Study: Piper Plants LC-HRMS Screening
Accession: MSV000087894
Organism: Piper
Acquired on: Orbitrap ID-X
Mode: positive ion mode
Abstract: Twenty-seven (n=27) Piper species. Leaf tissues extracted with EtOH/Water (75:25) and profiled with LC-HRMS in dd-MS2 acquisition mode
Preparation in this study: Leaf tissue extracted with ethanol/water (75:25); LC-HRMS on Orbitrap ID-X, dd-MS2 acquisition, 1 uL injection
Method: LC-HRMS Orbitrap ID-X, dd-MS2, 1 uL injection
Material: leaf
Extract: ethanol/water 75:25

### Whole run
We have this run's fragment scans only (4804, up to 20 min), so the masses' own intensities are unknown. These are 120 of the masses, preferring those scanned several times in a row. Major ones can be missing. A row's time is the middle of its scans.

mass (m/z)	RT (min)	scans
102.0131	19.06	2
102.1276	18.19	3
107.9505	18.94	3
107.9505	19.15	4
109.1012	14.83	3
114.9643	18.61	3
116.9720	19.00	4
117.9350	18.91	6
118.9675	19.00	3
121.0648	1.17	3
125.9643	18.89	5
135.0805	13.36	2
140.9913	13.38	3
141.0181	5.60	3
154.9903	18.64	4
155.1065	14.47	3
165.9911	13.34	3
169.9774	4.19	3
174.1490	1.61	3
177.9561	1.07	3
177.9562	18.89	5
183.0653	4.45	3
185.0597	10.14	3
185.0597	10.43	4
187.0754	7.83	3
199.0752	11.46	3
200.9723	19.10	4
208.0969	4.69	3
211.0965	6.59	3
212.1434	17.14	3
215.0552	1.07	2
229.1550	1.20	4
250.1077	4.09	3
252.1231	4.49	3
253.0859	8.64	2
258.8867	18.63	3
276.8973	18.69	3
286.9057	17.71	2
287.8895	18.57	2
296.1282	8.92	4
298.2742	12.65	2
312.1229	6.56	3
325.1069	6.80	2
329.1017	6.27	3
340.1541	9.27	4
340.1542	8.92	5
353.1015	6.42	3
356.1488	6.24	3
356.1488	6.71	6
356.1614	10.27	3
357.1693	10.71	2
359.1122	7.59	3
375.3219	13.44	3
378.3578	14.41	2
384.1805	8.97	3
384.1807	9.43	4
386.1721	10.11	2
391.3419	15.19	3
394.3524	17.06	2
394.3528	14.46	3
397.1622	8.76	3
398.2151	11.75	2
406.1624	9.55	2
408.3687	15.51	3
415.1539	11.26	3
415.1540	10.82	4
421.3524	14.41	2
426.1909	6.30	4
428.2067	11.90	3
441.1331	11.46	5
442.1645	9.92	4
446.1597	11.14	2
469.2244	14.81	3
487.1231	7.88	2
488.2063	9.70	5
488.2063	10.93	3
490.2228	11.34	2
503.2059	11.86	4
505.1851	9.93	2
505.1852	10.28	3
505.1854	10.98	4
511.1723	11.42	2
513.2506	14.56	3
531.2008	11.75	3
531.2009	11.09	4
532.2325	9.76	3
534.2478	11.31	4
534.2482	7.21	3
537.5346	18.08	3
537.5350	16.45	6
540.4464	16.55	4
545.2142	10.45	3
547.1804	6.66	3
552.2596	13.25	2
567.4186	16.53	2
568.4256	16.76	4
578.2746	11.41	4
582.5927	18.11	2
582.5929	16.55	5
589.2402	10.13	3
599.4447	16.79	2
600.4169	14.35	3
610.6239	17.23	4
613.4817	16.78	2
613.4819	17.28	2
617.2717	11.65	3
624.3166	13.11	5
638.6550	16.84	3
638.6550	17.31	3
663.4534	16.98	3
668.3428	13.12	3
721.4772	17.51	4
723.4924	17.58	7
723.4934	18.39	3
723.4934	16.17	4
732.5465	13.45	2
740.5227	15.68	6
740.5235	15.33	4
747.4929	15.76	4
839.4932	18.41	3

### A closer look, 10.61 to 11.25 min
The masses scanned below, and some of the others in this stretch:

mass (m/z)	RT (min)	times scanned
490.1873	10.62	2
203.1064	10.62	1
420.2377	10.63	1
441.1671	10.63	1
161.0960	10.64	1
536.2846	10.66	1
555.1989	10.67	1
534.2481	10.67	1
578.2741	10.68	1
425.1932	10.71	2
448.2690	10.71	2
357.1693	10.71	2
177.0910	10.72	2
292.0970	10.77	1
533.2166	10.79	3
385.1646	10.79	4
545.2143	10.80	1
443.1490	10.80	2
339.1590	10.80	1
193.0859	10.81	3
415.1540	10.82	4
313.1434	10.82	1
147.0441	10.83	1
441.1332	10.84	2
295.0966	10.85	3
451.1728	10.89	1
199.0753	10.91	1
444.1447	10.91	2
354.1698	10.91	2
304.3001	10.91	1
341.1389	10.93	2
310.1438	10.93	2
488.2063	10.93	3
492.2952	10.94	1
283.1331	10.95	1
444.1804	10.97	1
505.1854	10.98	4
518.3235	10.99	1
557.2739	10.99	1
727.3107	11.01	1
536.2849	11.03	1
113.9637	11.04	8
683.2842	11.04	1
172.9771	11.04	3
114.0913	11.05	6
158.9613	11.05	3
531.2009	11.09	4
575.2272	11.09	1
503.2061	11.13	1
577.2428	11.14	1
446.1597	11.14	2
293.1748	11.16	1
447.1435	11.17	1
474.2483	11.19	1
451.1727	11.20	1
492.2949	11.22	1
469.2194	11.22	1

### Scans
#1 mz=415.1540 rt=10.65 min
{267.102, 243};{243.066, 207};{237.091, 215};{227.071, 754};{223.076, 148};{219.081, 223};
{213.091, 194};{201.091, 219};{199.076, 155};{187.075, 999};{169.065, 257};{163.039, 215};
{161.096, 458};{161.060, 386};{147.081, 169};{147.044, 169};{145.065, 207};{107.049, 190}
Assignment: Ion formula probably C26H23O5+.
Peaks:
  267.102 C17H15O3+
  243.066 C14H11O4+
  237.091 C16H13O2+
  227.071 C14H11O3+
  223.076 C15H11O2+
  219.081 C16H11O+
  213.091 C14H13O2+
  201.091 C13H13O2+
  199.076 C13H11O2+
  187.075 C12H11O2+
  169.065 C12H9O+
  163.039 C9H7O3+
  161.096 C11H13O+
  161.060 C10H9O2+
  147.081 C10H11O+
  147.044 C9H7O2+
  145.065 C10H9O+
  107.049 C7H7O+

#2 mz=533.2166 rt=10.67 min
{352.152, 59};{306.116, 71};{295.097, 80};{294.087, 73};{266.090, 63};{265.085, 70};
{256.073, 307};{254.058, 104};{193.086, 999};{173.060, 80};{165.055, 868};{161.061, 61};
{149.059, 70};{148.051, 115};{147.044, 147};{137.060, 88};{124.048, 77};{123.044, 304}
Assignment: By mass alone: 137.060 C8H9O2+, 123.044 C7H7O2+. No formula scored well. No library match.

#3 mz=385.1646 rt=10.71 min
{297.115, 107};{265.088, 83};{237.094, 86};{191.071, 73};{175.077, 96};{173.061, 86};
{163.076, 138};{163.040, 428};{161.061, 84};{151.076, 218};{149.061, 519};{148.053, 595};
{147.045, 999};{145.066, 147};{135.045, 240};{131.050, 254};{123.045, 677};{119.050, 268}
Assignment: Ion formula probably C22H25O6+. This scan alone may not settle the call.

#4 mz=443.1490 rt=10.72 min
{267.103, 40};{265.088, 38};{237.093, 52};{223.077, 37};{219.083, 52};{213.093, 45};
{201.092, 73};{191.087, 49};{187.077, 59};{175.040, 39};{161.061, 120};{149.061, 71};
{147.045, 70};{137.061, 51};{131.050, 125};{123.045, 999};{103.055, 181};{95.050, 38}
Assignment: Ion formula probably C27H23O6+. Another ion of the same compound would help confirm this.
Peaks:
  123.045 C7H7O2+
  103.055 C8H7+

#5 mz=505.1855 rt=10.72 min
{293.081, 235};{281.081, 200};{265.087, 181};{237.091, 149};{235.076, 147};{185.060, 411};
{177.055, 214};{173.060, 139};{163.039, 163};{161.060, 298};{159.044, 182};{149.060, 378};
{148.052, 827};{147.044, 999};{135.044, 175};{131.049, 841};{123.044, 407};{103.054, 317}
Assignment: Likely calcium adduct ion: CaC17H39NO11S+.

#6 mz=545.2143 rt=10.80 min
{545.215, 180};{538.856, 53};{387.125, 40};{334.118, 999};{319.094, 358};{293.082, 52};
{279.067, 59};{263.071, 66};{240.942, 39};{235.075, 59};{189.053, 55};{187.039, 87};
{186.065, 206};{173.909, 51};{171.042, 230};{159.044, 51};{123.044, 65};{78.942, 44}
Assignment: Ion C30H34NaO8+, likely [M+Na]+ of C30H34O8; structure open.

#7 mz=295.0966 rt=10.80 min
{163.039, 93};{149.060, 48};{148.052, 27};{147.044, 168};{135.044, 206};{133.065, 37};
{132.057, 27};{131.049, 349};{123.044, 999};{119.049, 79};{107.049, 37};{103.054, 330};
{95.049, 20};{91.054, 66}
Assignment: Ion formula C18H15O4+; adduct and structure open.
Peaks:
  163.039 C9H7O3+
  149.060 C9H9O2+
  147.044 C9H7O2+
  135.044 C8H7O2+
  131.049 C9H7O+
  123.044 C7H7O2+
  119.049 C8H7O+
  103.054 C8H7+
  91.054 C7H7+

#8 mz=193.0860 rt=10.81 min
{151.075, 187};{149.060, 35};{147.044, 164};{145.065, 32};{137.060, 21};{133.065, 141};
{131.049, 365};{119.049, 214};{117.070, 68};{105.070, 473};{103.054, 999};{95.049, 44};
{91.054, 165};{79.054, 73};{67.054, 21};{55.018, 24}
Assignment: Ion formula C11H13O3+; adduct and structure open.
Peaks:
  151.075 C9H11O2+
  147.044 C9H7O2+
  133.065 C9H9O+
  131.049 C9H7O+
  119.049 C8H7O+
  117.070 C9H9+
  105.070 C8H9+
  103.054 C8H7+
  95.049 C6H7O+
  91.054 C7H7+
  79.054 C6H7+

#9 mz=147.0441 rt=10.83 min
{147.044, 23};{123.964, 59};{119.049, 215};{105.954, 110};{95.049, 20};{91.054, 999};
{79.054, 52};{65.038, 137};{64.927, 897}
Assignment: Ion formula C9H7O2+; adduct and structure open.
Peaks:
  147.044 precursor
  119.049 C8H7O+
  91.054 C7H7+
  65.038 C5H5+

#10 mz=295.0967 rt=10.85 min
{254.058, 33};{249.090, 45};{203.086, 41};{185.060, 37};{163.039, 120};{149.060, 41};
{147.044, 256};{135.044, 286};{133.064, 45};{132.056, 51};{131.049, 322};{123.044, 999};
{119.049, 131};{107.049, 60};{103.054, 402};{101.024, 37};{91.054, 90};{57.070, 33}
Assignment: Ion formula C18H15O4+; adduct and structure open.
Peaks:
  249.090 C17H13O2+
  203.086 C16H11+
  163.039 C9H7O3+
  149.060 C9H9O2+
  147.044 C9H7O2+
  135.044 C8H7O2+
  133.064 C9H9O+
  131.049 C9H7O+
  123.044 C7H7O2+
  119.049 C8H7O+
  107.049 C7H7O+
  103.054 C8H7+
  91.054 C7H7+

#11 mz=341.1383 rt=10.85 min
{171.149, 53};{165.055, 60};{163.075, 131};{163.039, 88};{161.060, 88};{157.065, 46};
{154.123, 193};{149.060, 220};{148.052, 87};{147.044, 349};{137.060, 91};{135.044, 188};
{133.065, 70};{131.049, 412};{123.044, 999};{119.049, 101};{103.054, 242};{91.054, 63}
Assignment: Ion formula C20H21O5+; adduct and structure open.
Peaks:
  165.055 C9H9O3+
  163.075 C10H11O2+
  163.039 C9H7O3+
  161.060 C10H9O2+
  157.065 C11H9O+
  149.060 C9H9O2+
  147.044 C9H7O2+
  137.060 C8H9O2+
  135.044 C8H7O2+
  133.065 C9H9O+
  131.049 C9H7O+
  123.044 C7H7O2+
  119.049 C8H7O+
  103.054 C8H7+
  91.054 C7H7+

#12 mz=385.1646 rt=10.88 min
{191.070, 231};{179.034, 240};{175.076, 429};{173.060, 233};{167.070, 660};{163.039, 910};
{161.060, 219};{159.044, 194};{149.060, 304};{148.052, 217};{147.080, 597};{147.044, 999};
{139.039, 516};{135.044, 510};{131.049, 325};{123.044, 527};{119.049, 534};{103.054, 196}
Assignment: Ion formula C22H25O6+; adduct and structure open.
Peaks:
  191.070 C11H11O3+
  179.034 C9H7O4+
  175.076 C11H11O2+
  173.060 C11H9O2+
  167.070 C9H11O3+
  163.039 C9H7O3+
  161.060 C10H9O2+
  159.044 C10H7O2+
  149.060 C9H9O2+
  148.052 C9H8O2+•
  147.080 C10H11O+
  147.044 C9H7O2+
  139.039 C7H7O3+
  135.044 C8H7O2+
  131.049 C9H7O+
  123.044 C7H7O2+
  119.049 C8H7O+
  103.054 C8H7+

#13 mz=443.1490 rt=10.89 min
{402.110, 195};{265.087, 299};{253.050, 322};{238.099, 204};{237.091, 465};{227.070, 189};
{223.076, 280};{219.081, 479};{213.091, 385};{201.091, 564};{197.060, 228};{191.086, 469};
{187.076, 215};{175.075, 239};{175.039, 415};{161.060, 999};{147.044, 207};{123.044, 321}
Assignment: Ion C27H23O6+, likely [M+H]+ of C27H22O6; structure open. Likely class: 2-arylbenzofuran flavonoids.
Ranked candidates for C27H22O6 [M+H]+:
  Mulberrofuran H, CC12C=C(c3c(O)cc(-c4cc5ccc(O)cc5o4)cc3O)CC(C1)c1ccc(O)cc1O2, p=0.60
  something else, p=0.40
Peaks:
  402.110 C24H18O6+•
  253.050 C15H9O4+
  238.099 C16H14O2+•
  237.091 C16H13O2+
  227.070 C14H11O3+
  223.076 C15H11O2+
  213.091 C14H13O2+
  201.091 C13H13O2+
  197.060 C13H9O2+
  191.086 C15H11+
  187.076 C12H11O2+
  175.075 C11H11O2+
  175.039 C10H7O3+
  161.060 C10H9O2+
  147.044 C9H7O2+
  123.044 C7H7O2+

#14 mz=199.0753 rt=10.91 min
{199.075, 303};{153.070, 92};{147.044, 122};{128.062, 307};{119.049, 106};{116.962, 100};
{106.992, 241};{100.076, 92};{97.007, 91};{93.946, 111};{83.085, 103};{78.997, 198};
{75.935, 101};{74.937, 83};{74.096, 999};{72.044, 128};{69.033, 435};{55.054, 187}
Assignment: Ion formula probably C13H11O2+. The call may need more than this one scan. Much of the strong signal is not assigned to this ion.

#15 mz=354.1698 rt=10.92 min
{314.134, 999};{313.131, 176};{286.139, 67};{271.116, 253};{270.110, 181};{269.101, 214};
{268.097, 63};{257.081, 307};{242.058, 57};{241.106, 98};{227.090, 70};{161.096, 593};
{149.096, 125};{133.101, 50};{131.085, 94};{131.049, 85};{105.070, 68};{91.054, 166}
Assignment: Ion formula C21H24NO4+; adduct and structure open.

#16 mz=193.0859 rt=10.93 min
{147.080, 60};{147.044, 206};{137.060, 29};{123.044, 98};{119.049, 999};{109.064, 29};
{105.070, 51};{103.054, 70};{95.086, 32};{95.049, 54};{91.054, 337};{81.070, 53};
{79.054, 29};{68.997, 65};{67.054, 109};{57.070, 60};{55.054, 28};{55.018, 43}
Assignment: Ion formula C11H13O3+; adduct and structure open.
Peaks:
  147.080 C10H11O+
  147.044 C9H7O2+
  123.044 C7H7O2+
  119.049 C8H7O+
  105.070 C8H9+
  103.054 C8H7+
  95.049 C6H7O+
  91.054 C7H7+
  81.070 C6H9+
  68.997 C3HO2+
  67.054 C5H7+
  57.070 C4H9+
  55.018 C3H3O+

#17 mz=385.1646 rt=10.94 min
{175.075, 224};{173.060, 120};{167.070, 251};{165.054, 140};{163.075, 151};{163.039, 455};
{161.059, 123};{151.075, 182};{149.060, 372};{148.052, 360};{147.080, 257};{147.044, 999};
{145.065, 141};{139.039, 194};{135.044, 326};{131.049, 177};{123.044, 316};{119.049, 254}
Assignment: Ion formula C22H25O6+; adduct and structure open.
Peaks:
  175.075 C11H11O2+
  173.060 C11H9O2+
  167.070 C9H11O3+
  165.054 C9H9O3+
  163.075 C10H11O2+
  163.039 C9H7O3+
  161.059 C10H9O2+
  151.075 C9H11O2+
  149.060 C9H9O2+
  148.052 C9H8O2+•
  147.080 C10H11O+
  147.044 C9H7O2+
  145.065 C10H9O+
  139.039 C7H7O3+
  135.044 C8H7O2+
  131.049 C9H7O+
  123.044 C7H7O2+
  119.049 C8H7O+

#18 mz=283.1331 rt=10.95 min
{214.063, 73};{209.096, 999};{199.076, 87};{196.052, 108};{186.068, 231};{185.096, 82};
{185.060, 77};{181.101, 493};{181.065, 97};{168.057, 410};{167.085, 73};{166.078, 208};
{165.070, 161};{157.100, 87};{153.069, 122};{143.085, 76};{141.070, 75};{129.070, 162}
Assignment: Ion C18H19O3+, likely [M+H]+ of C18H18O3; structure open.
Peaks:
  209.096 C15H13O+
  196.052 C13H8O2+•
  186.068 C12H10O2+•
  185.096 C13H13O+
  185.060 C12H9O2+
  181.101 C14H13+
  181.065 C13H9O+
  168.057 C12H8O+•
  167.085 C13H11+
  166.078 C13H10+•
  165.070 C13H9+
  157.100 C12H13+
  153.069 C12H9+
  143.085 C11H11+
  141.070 C11H9+
  129.070 C10H9+

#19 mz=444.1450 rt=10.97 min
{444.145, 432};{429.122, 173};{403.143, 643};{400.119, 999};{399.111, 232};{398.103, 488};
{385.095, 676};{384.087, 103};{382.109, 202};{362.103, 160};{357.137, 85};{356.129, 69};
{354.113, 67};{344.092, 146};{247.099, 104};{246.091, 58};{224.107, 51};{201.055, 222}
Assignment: Neutral losses: C2H6O to 398.103. Tentative formulas, best first: C23H23FNO7+, score 0.52. If right, neutral C23H22FNO7, [M+H]+. Assuming C23H23FNO7+: assigned ions: 400.119 C21H19FNO6+, 398.103 C21H17FNO6+, 384.087 C20H15FNO6+, 382.109 C21H17FNO5+, 362.103 C18H17FNO6+, 356.129 C20H19FNO4+, 354.113 C20H17FNO4+. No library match.

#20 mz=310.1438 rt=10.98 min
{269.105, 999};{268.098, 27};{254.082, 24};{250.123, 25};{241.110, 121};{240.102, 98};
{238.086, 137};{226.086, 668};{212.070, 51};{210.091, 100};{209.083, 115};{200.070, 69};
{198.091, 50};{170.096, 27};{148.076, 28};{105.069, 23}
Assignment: Ion formula C19H20NO3+; adduct and structure open.
Peaks:
  269.105 C16H15NO3+•
  241.110 C15H15NO2+•
  240.102 C15H14NO2+
  238.086 C15H12NO2+
  226.086 C14H12NO2+
  212.070 C13H10NO2+
  210.091 C14H12NO+
  209.083 C14H11NO+•
  200.070 C12H10NO2+
  198.091 C13H12NO+

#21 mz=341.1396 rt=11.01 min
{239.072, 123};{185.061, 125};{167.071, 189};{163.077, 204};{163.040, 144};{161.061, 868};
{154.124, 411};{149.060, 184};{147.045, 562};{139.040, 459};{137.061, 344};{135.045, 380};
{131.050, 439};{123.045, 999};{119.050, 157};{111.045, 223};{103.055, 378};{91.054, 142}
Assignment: Ion formula probably C20H21O5+. This scan alone may not settle the call.

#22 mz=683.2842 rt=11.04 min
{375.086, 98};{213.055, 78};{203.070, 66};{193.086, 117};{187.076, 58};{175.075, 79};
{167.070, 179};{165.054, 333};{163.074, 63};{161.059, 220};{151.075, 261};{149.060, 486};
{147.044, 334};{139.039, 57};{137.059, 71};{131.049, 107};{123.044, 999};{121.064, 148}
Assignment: Tentative formulas, best first: C40H43O10+, score 0.53. If right, neutral C40H42O10, [M+H]+. Assuming C40H43O10+: fragment formulas: 375.086 C22H15O6+, 213.055 C13H9O3+, 203.070 C12H11O3+, 193.086 C11H13O3+, 175.075 C11H11O2+, 167.070 C9H11O3+, 165.054 C9H9O3+, 163.074 C10H11O2+, 161.059 C10H9O2+, 151.075 C9H11O2+, 149.060 C9H9O2+, 147.044 C9H7O2+, 139.039 C7H7O3+, 137.059 C8H9O2+, 131.049 C9H7O+, 123.044 C7H7O2+, 121.064 C8H9O+. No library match.

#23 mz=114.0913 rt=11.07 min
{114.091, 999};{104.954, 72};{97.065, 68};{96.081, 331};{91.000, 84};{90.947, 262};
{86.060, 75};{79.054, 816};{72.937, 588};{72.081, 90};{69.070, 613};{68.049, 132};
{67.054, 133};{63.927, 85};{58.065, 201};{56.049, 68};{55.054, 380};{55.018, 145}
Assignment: Ion C6H12NO+, likely [M+H]+ of C6H11NO; structure open.
Ranked candidates:
  Caprolactam, OC1=NCCCCC1 as [M+H]+, p=0.12
  Aminocaproic acid, NCCCCCC(=O)O as [M+H-H2O]+, p=0.04
  Leucine, CC(C)CC(N)C(=O)O as [M+H-H2O]+, p=0.04
  3-iminohexan-2-one, CCCC(=N)C(C)=O as [M+H]+, p=0.03
  something else, p=0.77
Peaks:
  114.091 precursor
  97.065 C6H9O+
  96.081 C6H10N+
  86.060 C4H8NO+
  79.054 C6H7+
  72.081 C4H10N+
  69.070 C5H9+
  68.049 C4H6N+
  67.054 C5H7+
  58.065 C3H8N+
  56.049 C3H6N+
  55.054 C4H7+
  55.018 C3H3O+

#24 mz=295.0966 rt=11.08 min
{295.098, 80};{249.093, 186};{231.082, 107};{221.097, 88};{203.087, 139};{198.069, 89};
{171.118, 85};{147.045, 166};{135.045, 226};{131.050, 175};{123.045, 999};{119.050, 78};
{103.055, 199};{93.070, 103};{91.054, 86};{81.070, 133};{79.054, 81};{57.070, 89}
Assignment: Ion formula C18H15O4+; adduct and structure open.
Peaks:
  295.098 precursor
  221.097 C16H13O+
  135.045 C8H7O2+
  131.050 C9H7O+
  123.045 C7H7O2+
  119.050 C8H7O+
  103.055 C8H7+
  93.070 C7H9+
  91.054 C7H7+
  81.070 C6H9+
  79.054 C6H7+

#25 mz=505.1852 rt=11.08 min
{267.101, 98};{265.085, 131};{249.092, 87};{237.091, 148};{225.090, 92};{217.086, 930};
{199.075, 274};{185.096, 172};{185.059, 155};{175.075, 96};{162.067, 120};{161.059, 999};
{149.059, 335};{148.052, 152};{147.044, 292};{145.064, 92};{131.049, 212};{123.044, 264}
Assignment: Likely calcium adduct ion: CaC17H39NO11S+.

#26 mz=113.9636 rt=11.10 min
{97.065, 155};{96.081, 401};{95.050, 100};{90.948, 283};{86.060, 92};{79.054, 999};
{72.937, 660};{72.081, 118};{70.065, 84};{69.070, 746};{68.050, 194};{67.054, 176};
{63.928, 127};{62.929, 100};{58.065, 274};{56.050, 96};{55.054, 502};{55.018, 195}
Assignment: No formula scored well. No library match.

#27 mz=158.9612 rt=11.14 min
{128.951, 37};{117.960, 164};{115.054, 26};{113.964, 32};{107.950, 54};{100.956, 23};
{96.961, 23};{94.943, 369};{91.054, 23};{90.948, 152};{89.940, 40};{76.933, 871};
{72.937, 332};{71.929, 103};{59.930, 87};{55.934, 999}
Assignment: Likely inorganic or metal-containing ion.

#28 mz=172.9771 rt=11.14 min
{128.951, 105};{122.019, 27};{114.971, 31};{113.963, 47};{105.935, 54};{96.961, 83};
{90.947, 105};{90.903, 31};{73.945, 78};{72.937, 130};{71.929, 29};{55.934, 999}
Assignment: Likely inorganic or metal-containing ion.

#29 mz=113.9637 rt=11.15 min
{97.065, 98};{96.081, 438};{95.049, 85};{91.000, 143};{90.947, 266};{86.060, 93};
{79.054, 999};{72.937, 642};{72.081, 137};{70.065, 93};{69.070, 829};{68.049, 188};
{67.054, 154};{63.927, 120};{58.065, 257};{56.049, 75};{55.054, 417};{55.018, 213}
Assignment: No formula scored well. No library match.

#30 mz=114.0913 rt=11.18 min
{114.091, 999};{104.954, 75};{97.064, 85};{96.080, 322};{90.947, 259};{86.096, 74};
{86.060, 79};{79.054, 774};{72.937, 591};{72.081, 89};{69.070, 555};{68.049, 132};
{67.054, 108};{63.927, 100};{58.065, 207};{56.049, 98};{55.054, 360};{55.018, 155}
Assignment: Ion C6H12NO+, likely [M+H]+ of C6H11NO; structure open.
Ranked candidates:
  Caprolactam, OC1=NCCCCC1 as [M+H]+, p=0.12
  Aminocaproic acid, NCCCCCC(=O)O as [M+H-H2O]+, p=0.04
  Leucine, CC(C)CC(N)C(=O)O as [M+H-H2O]+, p=0.04
  3-iminohexan-2-one, CCCC(=N)C(C)=O as [M+H]+, p=0.03
  something else, p=0.77
Peaks:
  114.091 precursor
  97.064 C6H9O+
  96.080 C6H10N+
  86.096 C5H12N+
  86.060 C4H8NO+
  79.054 C6H7+
  72.081 C4H10N+
  69.070 C5H9+
  68.049 C4H6N+
  67.054 C5H7+
  58.065 C3H8N+
  56.049 C3H6N+
  55.054 C4H7+
  55.018 C3H3O+

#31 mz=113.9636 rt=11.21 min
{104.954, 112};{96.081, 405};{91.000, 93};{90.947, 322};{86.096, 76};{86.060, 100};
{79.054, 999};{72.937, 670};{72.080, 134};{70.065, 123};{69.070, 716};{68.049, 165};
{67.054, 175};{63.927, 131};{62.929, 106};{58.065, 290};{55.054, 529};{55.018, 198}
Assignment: No formula scored well. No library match.

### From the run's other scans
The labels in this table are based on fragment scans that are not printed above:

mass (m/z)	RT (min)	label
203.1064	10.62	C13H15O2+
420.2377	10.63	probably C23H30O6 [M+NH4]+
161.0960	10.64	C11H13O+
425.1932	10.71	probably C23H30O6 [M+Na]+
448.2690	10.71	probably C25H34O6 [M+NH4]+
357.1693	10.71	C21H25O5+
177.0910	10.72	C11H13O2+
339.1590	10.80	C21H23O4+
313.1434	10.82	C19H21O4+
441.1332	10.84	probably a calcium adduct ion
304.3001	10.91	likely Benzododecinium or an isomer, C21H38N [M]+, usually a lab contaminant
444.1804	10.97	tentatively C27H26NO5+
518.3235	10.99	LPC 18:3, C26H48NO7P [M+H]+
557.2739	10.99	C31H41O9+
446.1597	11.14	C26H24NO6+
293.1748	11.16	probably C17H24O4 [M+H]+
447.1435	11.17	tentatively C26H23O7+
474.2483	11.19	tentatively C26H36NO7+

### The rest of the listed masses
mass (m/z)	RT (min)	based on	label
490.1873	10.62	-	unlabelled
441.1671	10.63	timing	probably [M+K]+ of the molecule that gives 420.2377 (C23H30O6)
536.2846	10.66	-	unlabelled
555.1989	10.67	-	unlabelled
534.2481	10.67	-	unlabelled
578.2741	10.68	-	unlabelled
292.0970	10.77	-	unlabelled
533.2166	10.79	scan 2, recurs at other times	unlabelled (perhaps background, or a peak's tail)
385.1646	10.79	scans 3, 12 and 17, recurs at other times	tentatively C22H25O6+ (perhaps background, or a peak's tail)
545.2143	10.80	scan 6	probably C30H34O8 [M+Na]+
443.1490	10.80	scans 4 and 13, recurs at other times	probably C27H22O6 [M+H]+ (perhaps background, or a peak's tail)
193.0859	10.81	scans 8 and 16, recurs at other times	C11H13O3+ (perhaps background, or a peak's tail)
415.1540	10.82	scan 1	tentatively C26H23O5+
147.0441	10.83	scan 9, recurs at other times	C9H7O2+ (perhaps background, or a peak's tail)
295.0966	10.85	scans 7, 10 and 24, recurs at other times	C18H15O4+ (perhaps background, or a peak's tail)
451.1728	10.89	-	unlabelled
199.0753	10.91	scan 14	tentatively C13H11O2+ (the spectrum may be mixed)
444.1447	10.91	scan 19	unlabelled
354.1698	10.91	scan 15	probably C21H24NO4+
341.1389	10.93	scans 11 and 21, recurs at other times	C20H21O5+ (perhaps background, or a peak's tail)
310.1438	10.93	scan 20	C19H20NO3+
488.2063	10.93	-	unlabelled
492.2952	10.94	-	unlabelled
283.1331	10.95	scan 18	probably C18H18O3 [M+H]+
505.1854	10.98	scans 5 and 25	probably a calcium adduct ion
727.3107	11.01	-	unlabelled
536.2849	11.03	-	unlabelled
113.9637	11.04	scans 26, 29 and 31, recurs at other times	unlabelled (perhaps background, or a peak's tail)
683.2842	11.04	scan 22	unlabelled
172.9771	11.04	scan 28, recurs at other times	probably an inorganic or metal-containing ion (perhaps background, or a peak's tail)
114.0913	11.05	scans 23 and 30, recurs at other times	probably C6H11NO [M+H]+ (perhaps background, or a peak's tail)
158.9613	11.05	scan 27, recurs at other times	probably an inorganic or metal-containing ion (perhaps background, or a peak's tail)
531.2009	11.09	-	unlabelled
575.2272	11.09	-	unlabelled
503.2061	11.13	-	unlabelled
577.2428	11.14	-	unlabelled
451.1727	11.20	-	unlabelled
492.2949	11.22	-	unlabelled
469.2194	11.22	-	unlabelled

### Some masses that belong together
- At 10.63 min, 2 masses probably come from one molecule, C23H30O6: 420.2377 [M+NH4]+ and 441.1671 [M+K]+.